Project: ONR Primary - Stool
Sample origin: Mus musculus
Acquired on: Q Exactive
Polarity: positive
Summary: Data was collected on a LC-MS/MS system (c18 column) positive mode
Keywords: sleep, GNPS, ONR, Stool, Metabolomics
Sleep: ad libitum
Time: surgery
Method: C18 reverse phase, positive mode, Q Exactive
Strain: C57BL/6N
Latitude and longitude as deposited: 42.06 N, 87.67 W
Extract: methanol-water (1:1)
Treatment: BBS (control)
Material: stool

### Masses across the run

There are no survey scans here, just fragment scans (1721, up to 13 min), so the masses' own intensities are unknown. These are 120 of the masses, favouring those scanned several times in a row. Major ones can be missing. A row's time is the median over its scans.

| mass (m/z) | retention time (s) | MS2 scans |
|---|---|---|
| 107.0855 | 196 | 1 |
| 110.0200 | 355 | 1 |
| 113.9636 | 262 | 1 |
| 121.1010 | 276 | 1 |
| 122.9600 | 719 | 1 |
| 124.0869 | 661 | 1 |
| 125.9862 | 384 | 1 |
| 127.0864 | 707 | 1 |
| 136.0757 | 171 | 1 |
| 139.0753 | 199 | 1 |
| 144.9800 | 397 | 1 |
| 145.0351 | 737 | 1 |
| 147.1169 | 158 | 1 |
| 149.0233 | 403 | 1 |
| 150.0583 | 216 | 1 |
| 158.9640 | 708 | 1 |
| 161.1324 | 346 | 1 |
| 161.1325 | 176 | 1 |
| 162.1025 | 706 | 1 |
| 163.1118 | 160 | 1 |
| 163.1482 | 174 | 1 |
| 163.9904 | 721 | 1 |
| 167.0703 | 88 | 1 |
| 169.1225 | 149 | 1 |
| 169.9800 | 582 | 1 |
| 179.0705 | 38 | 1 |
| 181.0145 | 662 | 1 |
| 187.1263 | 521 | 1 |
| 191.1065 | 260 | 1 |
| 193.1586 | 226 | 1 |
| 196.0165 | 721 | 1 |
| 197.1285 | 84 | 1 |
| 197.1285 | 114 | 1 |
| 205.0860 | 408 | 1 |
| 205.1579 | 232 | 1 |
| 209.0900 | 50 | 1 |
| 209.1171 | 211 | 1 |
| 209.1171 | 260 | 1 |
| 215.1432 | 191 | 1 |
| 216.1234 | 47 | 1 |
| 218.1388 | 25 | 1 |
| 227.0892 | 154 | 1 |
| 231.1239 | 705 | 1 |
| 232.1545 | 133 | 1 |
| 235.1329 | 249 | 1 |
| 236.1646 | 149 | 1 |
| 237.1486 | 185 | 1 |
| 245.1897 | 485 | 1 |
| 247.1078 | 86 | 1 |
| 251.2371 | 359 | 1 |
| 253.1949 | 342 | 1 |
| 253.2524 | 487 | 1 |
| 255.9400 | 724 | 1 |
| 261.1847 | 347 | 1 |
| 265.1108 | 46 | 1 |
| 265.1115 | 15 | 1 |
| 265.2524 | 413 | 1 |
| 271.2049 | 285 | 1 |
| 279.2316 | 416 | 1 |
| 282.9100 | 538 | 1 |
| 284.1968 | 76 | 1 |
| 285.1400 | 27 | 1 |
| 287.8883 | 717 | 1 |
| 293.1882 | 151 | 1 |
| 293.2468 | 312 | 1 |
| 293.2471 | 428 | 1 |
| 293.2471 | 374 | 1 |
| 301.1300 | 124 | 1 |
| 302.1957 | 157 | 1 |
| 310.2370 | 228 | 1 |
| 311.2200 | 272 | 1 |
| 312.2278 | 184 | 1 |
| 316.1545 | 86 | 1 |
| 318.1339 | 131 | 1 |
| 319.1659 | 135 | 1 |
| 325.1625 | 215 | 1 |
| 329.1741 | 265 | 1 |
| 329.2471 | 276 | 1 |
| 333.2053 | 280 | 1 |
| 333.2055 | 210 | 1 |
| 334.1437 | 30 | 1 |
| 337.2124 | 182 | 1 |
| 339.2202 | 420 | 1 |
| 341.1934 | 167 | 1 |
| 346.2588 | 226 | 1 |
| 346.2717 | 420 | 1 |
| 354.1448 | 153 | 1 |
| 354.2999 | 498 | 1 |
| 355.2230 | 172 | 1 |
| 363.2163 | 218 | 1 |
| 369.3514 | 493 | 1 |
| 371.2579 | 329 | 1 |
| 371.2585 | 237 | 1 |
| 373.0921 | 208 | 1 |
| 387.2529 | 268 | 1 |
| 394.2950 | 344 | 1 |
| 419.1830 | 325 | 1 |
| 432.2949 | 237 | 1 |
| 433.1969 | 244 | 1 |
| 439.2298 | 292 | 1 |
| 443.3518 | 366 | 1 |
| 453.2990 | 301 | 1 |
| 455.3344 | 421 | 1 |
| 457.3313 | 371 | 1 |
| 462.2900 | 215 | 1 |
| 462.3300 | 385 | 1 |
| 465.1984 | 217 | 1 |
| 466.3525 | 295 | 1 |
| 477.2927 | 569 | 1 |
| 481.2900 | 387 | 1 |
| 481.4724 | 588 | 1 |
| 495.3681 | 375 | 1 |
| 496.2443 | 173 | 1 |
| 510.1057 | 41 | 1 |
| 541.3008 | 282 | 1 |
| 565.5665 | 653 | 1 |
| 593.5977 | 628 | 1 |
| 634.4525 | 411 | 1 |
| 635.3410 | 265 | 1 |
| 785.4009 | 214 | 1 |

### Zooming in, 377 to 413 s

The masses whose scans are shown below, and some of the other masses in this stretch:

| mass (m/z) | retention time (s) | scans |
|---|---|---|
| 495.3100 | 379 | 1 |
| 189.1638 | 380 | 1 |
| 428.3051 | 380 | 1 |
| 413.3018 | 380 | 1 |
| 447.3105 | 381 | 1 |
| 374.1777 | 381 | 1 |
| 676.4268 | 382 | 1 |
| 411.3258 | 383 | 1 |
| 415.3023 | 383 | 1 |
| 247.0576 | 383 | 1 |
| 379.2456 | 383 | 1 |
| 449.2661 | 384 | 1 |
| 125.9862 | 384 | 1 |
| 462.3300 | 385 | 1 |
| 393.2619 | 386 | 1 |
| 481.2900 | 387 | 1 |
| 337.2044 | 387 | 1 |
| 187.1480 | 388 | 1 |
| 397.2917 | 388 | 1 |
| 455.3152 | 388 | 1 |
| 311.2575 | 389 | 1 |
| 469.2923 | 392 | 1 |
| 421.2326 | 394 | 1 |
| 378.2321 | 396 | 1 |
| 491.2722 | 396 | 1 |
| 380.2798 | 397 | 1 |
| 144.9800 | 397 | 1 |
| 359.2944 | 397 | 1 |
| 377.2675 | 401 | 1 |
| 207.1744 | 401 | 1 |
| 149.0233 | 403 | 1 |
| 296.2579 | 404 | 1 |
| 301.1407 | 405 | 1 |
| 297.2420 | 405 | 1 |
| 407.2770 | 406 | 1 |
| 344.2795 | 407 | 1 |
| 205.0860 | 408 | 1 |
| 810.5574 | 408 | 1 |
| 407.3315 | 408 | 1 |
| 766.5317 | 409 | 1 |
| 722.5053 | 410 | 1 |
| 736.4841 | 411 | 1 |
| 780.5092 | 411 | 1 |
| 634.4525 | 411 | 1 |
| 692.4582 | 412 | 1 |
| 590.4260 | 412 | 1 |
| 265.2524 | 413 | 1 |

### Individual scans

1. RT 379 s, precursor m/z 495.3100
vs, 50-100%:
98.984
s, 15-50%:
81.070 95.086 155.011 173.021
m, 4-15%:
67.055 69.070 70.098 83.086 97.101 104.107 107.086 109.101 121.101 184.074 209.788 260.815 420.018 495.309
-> Ion C24H48O8P+, likely [M+H]+ of C24H47O8P; structure open. Confidence 0.96. Likely class: Glycerophospholipids.
Annotated peaks: m/z 495.309 precursor; m/z 173.021 C3H10O6P+; m/z 155.011 C3H8O5P+; m/z 121.101 C9H13+; m/z 109.101 C8H13+; m/z 107.086 C8H11+; m/z 98.984 H4O4P+; m/z 97.101 C7H13+; m/z 95.086 C7H11+; m/z 83.086 C6H11+; m/z 81.070 C6H9+; m/z 69.070 C5H9+; m/z 67.055 C5H7+

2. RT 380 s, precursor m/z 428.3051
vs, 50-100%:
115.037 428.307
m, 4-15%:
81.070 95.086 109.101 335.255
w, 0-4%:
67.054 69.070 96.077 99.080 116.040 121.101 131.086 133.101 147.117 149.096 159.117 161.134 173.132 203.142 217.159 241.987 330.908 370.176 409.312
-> By mass alone: 109.101 C8H13+, 95.086 C7H11+.

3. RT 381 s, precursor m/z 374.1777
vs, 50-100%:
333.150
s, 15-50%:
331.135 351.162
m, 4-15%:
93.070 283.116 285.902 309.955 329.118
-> Likely metal adduct ion. Confidence 0.58.

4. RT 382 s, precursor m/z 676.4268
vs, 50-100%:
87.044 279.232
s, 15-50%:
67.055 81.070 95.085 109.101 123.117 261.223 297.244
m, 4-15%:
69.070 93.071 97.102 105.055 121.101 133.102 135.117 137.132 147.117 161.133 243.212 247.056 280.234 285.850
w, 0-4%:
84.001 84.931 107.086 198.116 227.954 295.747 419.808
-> Best ion formula, uncertain: C34H62NO12+. Confidence 0.58.
Annotated peaks: m/z 297.244 C21H31N+•; m/z 279.232 C18H31O2+; m/z 243.212 C18H27+; m/z 161.133 C12H17+; m/z 147.117 C11H15+; m/z 137.132 C10H17+; m/z 135.117 C10H15+; m/z 133.102 C10H13+; m/z 123.117 C9H15+; m/z 121.101 C9H13+; m/z 109.101 C8H13+; m/z 105.055 C4H9O3+; m/z 97.102 C7H13+; m/z 95.085 C7H11+; m/z 93.071 C7H9+; m/z 87.044 C4H7O2+; m/z 81.070 C6H9+; m/z 69.070 C5H9+; m/z 67.055 C5H7+

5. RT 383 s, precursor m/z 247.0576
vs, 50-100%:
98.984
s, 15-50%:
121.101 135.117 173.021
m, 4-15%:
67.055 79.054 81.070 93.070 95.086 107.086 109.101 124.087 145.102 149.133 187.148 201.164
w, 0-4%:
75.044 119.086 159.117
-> Ion C6H16O8P+, likely [M+H]+ of C6H15O8P; structure open. Confidence 0.82.
Annotated peaks: m/z 173.021 C3H10O6P+ loss of C3H6O2; m/z 98.984 H4O4P+; m/z 81.070 C6H9+; m/z 79.054 C6H7+; m/z 67.055 C5H7+
Candidates for C6H15O8P [M+H]+, with the chance of each: glycero-3-phospho-(1'-glycerol), O=P(O)(OCC(O)CO)OCC(O)CO (0.49); bis(1,3-dihydroxypropan-2-yl) hydrogen phosphate, O=P(O)(OC(CO)CO)OC(CO)CO (0.15); other (0.36)

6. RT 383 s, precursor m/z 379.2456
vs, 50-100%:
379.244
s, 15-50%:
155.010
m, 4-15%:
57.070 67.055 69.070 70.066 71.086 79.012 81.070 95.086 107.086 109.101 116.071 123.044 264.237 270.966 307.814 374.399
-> By mass alone: 123.044 C7H7O2+, 116.071 C5H10NO2+, 109.101 C8H13+, 107.086 C8H11+, 95.086 C7H11+, 81.070 C6H9+, 70.066 C4H8N+, 69.070 C5H9+, 67.055 C5H7+, 57.070 C4H9+.

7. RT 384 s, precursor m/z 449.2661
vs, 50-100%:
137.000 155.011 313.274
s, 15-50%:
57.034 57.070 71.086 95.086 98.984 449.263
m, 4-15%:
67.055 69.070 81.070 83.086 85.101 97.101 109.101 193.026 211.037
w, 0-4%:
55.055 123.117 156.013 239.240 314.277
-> Best ion formula, uncertain: C22H42O7P+. Another ion of the same compound would help confirm this. Confidence 0.76.
Annotated peaks: m/z 449.263 precursor; m/z 313.274 C19H37O3+; m/z 211.037 C6H12O6P+; m/z 193.026 C6H10O5P+; m/z 155.011 C3H8O5P+; m/z 137.000 C3H6O4P+; m/z 109.101 C8H13+; m/z 98.984 H4O4P+; m/z 97.101 C7H13+; m/z 95.086 C7H11+; m/z 85.101 C6H13+; m/z 83.086 C6H11+; m/z 81.070 C6H9+; m/z 71.086 C5H11+; m/z 69.070 C5H9+; m/z 67.055 C5H7+; m/z 57.070 C4H9+; m/z 57.034 C3H5O+

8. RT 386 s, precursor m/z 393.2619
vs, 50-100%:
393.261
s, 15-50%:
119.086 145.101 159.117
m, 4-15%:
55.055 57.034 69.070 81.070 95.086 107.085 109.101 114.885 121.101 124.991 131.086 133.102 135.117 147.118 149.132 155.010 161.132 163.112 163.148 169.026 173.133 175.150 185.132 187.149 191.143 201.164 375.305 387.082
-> Best ion formula, uncertain: C21H38NaO5+. Another ion of the same compound would help confirm this. Confidence 0.61.
Annotated peaks: m/z 393.261 precursor; m/z 201.164 C15H21+; m/z 191.143 C13H19O+; m/z 187.149 C14H19+; m/z 185.132 C14H17+; m/z 173.133 C13H17+; m/z 163.148 C12H19+; m/z 163.112 C11H15O+; m/z 161.132 C12H17+; m/z 159.117 C12H15+; m/z 149.132 C11H17+; m/z 147.118 C11H15+; m/z 145.101 C11H13+; m/z 135.117 C10H15+; m/z 133.102 C10H13+; m/z 131.086 C10H11+; m/z 121.101 C9H13+; m/z 119.086 C9H11+; m/z 109.101 C8H13+; m/z 107.085 C8H11+; m/z 95.086 C7H11+; m/z 81.070 C6H9+; m/z 69.070 C5H9+; m/z 57.034 C3H5O+; m/z 55.055 C4H7+

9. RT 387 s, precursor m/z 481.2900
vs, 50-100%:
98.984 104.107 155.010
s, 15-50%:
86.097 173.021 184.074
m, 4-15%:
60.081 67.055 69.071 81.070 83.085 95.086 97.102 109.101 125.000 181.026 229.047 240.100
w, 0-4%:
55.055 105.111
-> By mass alone: 109.101 C8H13+, 104.107 C5H14NO+, 95.086 C7H11+, 86.097 C5H12N+, 83.085 C6H11+, 81.070 C6H9+, 69.071 C5H9+.

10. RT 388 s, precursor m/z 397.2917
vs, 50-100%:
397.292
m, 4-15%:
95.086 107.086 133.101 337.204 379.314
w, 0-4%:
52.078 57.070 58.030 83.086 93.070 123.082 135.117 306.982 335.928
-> By mass alone: 135.117 C10H15+, 133.101 C10H13+, 107.086 C8H11+, 95.086 C7H11+, 93.070 C7H9+, 83.086 C6H11+, 57.070 C4H9+.

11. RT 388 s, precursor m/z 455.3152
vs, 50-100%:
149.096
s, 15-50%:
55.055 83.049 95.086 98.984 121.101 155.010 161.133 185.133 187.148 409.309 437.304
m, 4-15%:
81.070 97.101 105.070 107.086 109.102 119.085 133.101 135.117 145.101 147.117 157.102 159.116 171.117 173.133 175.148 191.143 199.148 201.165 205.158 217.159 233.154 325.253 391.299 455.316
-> Best ion formula, uncertain: C29H43O4+. Confidence 0.86.
Annotated peaks: m/z 455.316 precursor; m/z 437.304 C29H41O3+ loss of H2O; m/z 409.309 C28H41O2+ loss of CH2O2; m/z 391.299 C28H39O+ loss of CH2O2 + H2O; m/z 325.253 C23H33O+; m/z 233.154 C15H21O2+; m/z 217.159 C15H21O+; m/z 205.158 C14H21O+; m/z 201.165 C15H21+; m/z 199.148 C15H19+; m/z 191.143 C13H19O+; m/z 187.148 C14H19+; m/z 185.133 C14H17+; m/z 175.148 C13H19+; m/z 173.133 C13H17+; m/z 171.117 C13H15+; m/z 161.133 C12H17+; m/z 159.116 C12H15+; m/z 157.102 C12H13+; m/z 149.096 C10H13O+; m/z 147.117 C11H15+; m/z 145.101 C11H13+; m/z 135.117 C10H15+; m/z 133.101 C10H13+; m/z 121.101 C9H13+; m/z 119.085 C9H11+; m/z 109.102 C8H13+; m/z 107.086 C8H11+; m/z 105.070 C8H9+; m/z 97.101 C7H13+; m/z 95.086 C7H11+; m/z 83.049 C5H7O+; m/z 81.070 C6H9+; m/z 55.055 C4H7+
Candidates for C29H42O4 [M+H]+, with the chance of each: CC1(C)CCC2(C(=O)O)CCC3C(=CC(=O)C4C3(C)CCC3C(C)(C)C(=O)CCC34C)C2C1 (0.11); CC1C(=O)CCC2(C)C3=CC(=O)C4C5CC(C)(C)CCC5(C(=O)O)CCC4(C)C3(C)CCC12 (0.04); other (0.85)

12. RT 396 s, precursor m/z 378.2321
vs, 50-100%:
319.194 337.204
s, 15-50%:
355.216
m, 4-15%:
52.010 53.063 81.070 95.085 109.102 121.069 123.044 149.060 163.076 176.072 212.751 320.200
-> By mass alone: 123.044 C7H7O2+, 109.102 C8H13+, 95.085 C7H11+, 81.070 C6H9+.

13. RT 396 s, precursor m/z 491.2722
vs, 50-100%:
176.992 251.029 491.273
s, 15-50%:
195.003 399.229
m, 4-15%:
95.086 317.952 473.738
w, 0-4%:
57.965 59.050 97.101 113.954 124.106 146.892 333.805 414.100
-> A weak lead: LPG O-16:1, C22H45O8P, [M+Na]+. Confidence 0.69.
Annotated peaks: m/z 491.273 precursor; m/z 399.229 C21H36O5P+; m/z 251.029 C6H13NaO7P+; m/z 195.003 C3H9NaO6P+; m/z 176.992 C3H7NaO5P+; m/z 97.101 C7H13+; m/z 95.086 C7H11+

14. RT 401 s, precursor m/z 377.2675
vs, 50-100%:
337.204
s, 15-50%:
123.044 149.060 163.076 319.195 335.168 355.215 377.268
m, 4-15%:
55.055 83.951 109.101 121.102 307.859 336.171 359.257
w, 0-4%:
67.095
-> By mass alone: 123.044 C7H7O2+, 121.102 C9H13+, 109.101 C8H13+, 55.055 C4H7+.

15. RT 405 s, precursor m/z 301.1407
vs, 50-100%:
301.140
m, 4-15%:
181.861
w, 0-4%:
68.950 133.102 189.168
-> Best ion formula, uncertain: C16H22NaO4+. This scan alone may not settle the call.

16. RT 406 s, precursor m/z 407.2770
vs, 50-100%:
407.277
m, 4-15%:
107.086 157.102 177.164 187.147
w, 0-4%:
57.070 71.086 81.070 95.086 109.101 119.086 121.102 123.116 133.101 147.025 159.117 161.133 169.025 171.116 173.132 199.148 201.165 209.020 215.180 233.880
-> Best ion formula, uncertain: C22H40NaO5+. Another ion of the same compound would help confirm this. Confidence 0.60.
Annotated peaks: m/z 407.277 precursor; m/z 215.180 C16H23+; m/z 201.165 C15H21+; m/z 199.148 C15H19+; m/z 187.147 C14H19+; m/z 177.164 C13H21+; m/z 173.132 C13H17+; m/z 171.116 C13H15+; m/z 161.133 C12H17+; m/z 159.117 C12H15+; m/z 157.102 C12H13+; m/z 133.101 C10H13+; m/z 123.116 C9H15+; m/z 119.086 C9H11+; m/z 109.101 C8H13+; m/z 107.086 C8H11+; m/z 95.086 C7H11+; m/z 81.070 C6H9+; m/z 71.086 C5H11+; m/z 57.070 C4H9+

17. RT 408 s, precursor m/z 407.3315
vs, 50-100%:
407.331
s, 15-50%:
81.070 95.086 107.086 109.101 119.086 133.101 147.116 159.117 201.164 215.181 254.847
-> Best ion formula, uncertain: C29H43O+. Confidence 0.86.
Annotated peaks: m/z 407.331 precursor; m/z 201.164 C15H21+; m/z 159.117 C12H15+; m/z 147.116 C11H15+; m/z 133.101 C10H13+; m/z 119.086 C9H11+; m/z 109.101 C8H13+; m/z 107.086 C8H11+; m/z 95.086 C7H11+; m/z 81.070 C6H9+

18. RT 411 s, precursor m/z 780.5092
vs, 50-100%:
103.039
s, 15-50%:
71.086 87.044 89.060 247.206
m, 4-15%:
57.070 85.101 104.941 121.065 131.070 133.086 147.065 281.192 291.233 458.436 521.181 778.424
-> Tentatively CCCCCCCCCc1ccc(OCCOCCOCCOCCOCCOCCOCCOCCOCCOCCOCCOCC(=O)O)cc1 or a related isomer (C39H70O14, [M+NH4]+). Confidence 0.53. Likely class: Phenol ethers.
Annotated peaks: m/z 458.436 C31H56NO+; m/z 291.233 C19H31O2+; m/z 247.206 C17H27O+; m/z 147.065 C6H11O4+; m/z 133.086 C6H13O3+; m/z 131.070 C6H11O3+; m/z 121.065 C8H9O+; m/z 103.039 C4H7O3+; m/z 89.060 C4H9O2+; m/z 87.044 C4H7O2+; m/z 85.101 C6H13+; m/z 71.086 C5H11+; m/z 57.070 C4H9+
Candidates for C39H70O14 [M+NH4]+, with the chance of each: CCCCCCCCCc1ccc(OCCOCCOCCOCCOCCOCCOCCOCCOCCOCCOCCOCC(=O)O)cc1 (0.43); CCC(C)CCC(CC)c1ccc(OCCOCCOCCOCCOCCOCCOCCOCCOCCOCCOCCOCC(=O)O)cc1 (0.06); other (0.51)

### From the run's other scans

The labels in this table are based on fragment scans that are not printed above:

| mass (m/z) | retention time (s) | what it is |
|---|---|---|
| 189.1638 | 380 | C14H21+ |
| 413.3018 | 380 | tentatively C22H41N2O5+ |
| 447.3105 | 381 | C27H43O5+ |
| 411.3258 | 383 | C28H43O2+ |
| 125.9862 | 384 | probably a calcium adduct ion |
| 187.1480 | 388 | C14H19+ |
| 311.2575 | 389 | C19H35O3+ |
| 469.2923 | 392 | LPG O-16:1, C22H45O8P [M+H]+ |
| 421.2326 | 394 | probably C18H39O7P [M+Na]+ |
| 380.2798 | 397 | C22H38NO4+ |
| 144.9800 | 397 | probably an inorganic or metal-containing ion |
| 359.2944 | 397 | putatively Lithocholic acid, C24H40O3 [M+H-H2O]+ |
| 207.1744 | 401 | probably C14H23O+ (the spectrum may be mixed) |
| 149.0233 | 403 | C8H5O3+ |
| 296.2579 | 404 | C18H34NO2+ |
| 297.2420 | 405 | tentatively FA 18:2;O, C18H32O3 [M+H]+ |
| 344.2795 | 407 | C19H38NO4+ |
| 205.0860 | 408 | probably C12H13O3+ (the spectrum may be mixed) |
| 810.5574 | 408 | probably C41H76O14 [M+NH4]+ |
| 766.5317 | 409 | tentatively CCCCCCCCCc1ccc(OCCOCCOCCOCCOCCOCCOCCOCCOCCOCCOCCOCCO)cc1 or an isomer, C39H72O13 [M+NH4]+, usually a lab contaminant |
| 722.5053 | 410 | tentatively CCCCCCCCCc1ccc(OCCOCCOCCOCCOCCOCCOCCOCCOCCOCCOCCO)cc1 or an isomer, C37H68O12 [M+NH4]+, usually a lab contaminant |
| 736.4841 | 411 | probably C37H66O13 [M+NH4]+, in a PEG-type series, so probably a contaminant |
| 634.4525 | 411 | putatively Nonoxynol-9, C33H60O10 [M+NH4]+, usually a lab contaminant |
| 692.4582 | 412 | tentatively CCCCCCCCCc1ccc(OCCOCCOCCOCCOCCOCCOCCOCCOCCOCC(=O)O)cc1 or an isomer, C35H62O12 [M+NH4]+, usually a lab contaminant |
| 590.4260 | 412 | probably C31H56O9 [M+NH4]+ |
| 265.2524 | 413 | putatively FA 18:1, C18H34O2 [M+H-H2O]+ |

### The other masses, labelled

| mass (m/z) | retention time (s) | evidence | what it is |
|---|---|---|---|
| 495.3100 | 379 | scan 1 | probably C24H47O8P [M+H]+ |
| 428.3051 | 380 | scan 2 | unknown |
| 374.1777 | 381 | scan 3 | probably a metal adduct ion |
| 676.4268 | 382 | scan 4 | tentatively C34H62NO12+ |
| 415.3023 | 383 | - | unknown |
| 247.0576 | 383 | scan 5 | probably C6H15O8P [M+H]+ |
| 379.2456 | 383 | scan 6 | unknown |
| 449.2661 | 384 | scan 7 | tentatively C22H42O7P+ |
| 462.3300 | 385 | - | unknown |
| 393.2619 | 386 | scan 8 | tentatively C21H38NaO5+ |
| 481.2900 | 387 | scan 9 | unknown |
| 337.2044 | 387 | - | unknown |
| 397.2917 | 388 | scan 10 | unknown |
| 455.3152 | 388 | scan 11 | tentatively C29H43O4+ |
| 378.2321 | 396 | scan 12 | unknown |
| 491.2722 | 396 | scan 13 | tentatively LPG O-16:1, C22H45O8P [M+Na]+ |
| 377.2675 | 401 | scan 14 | unknown |
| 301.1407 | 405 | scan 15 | tentatively C16H22NaO4+ |
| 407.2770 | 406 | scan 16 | tentatively C22H40NaO5+ |
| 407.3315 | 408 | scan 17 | tentatively C29H43O+ |
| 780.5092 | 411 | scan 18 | tentatively CCCCCCCCCc1ccc(OCCOCCOCCOCCOCCOCCOCCOCCOCCOCCOCCOCC(=O)O)cc1 or an isomer, C39H70O14 [M+NH4]+, usually a lab contaminant |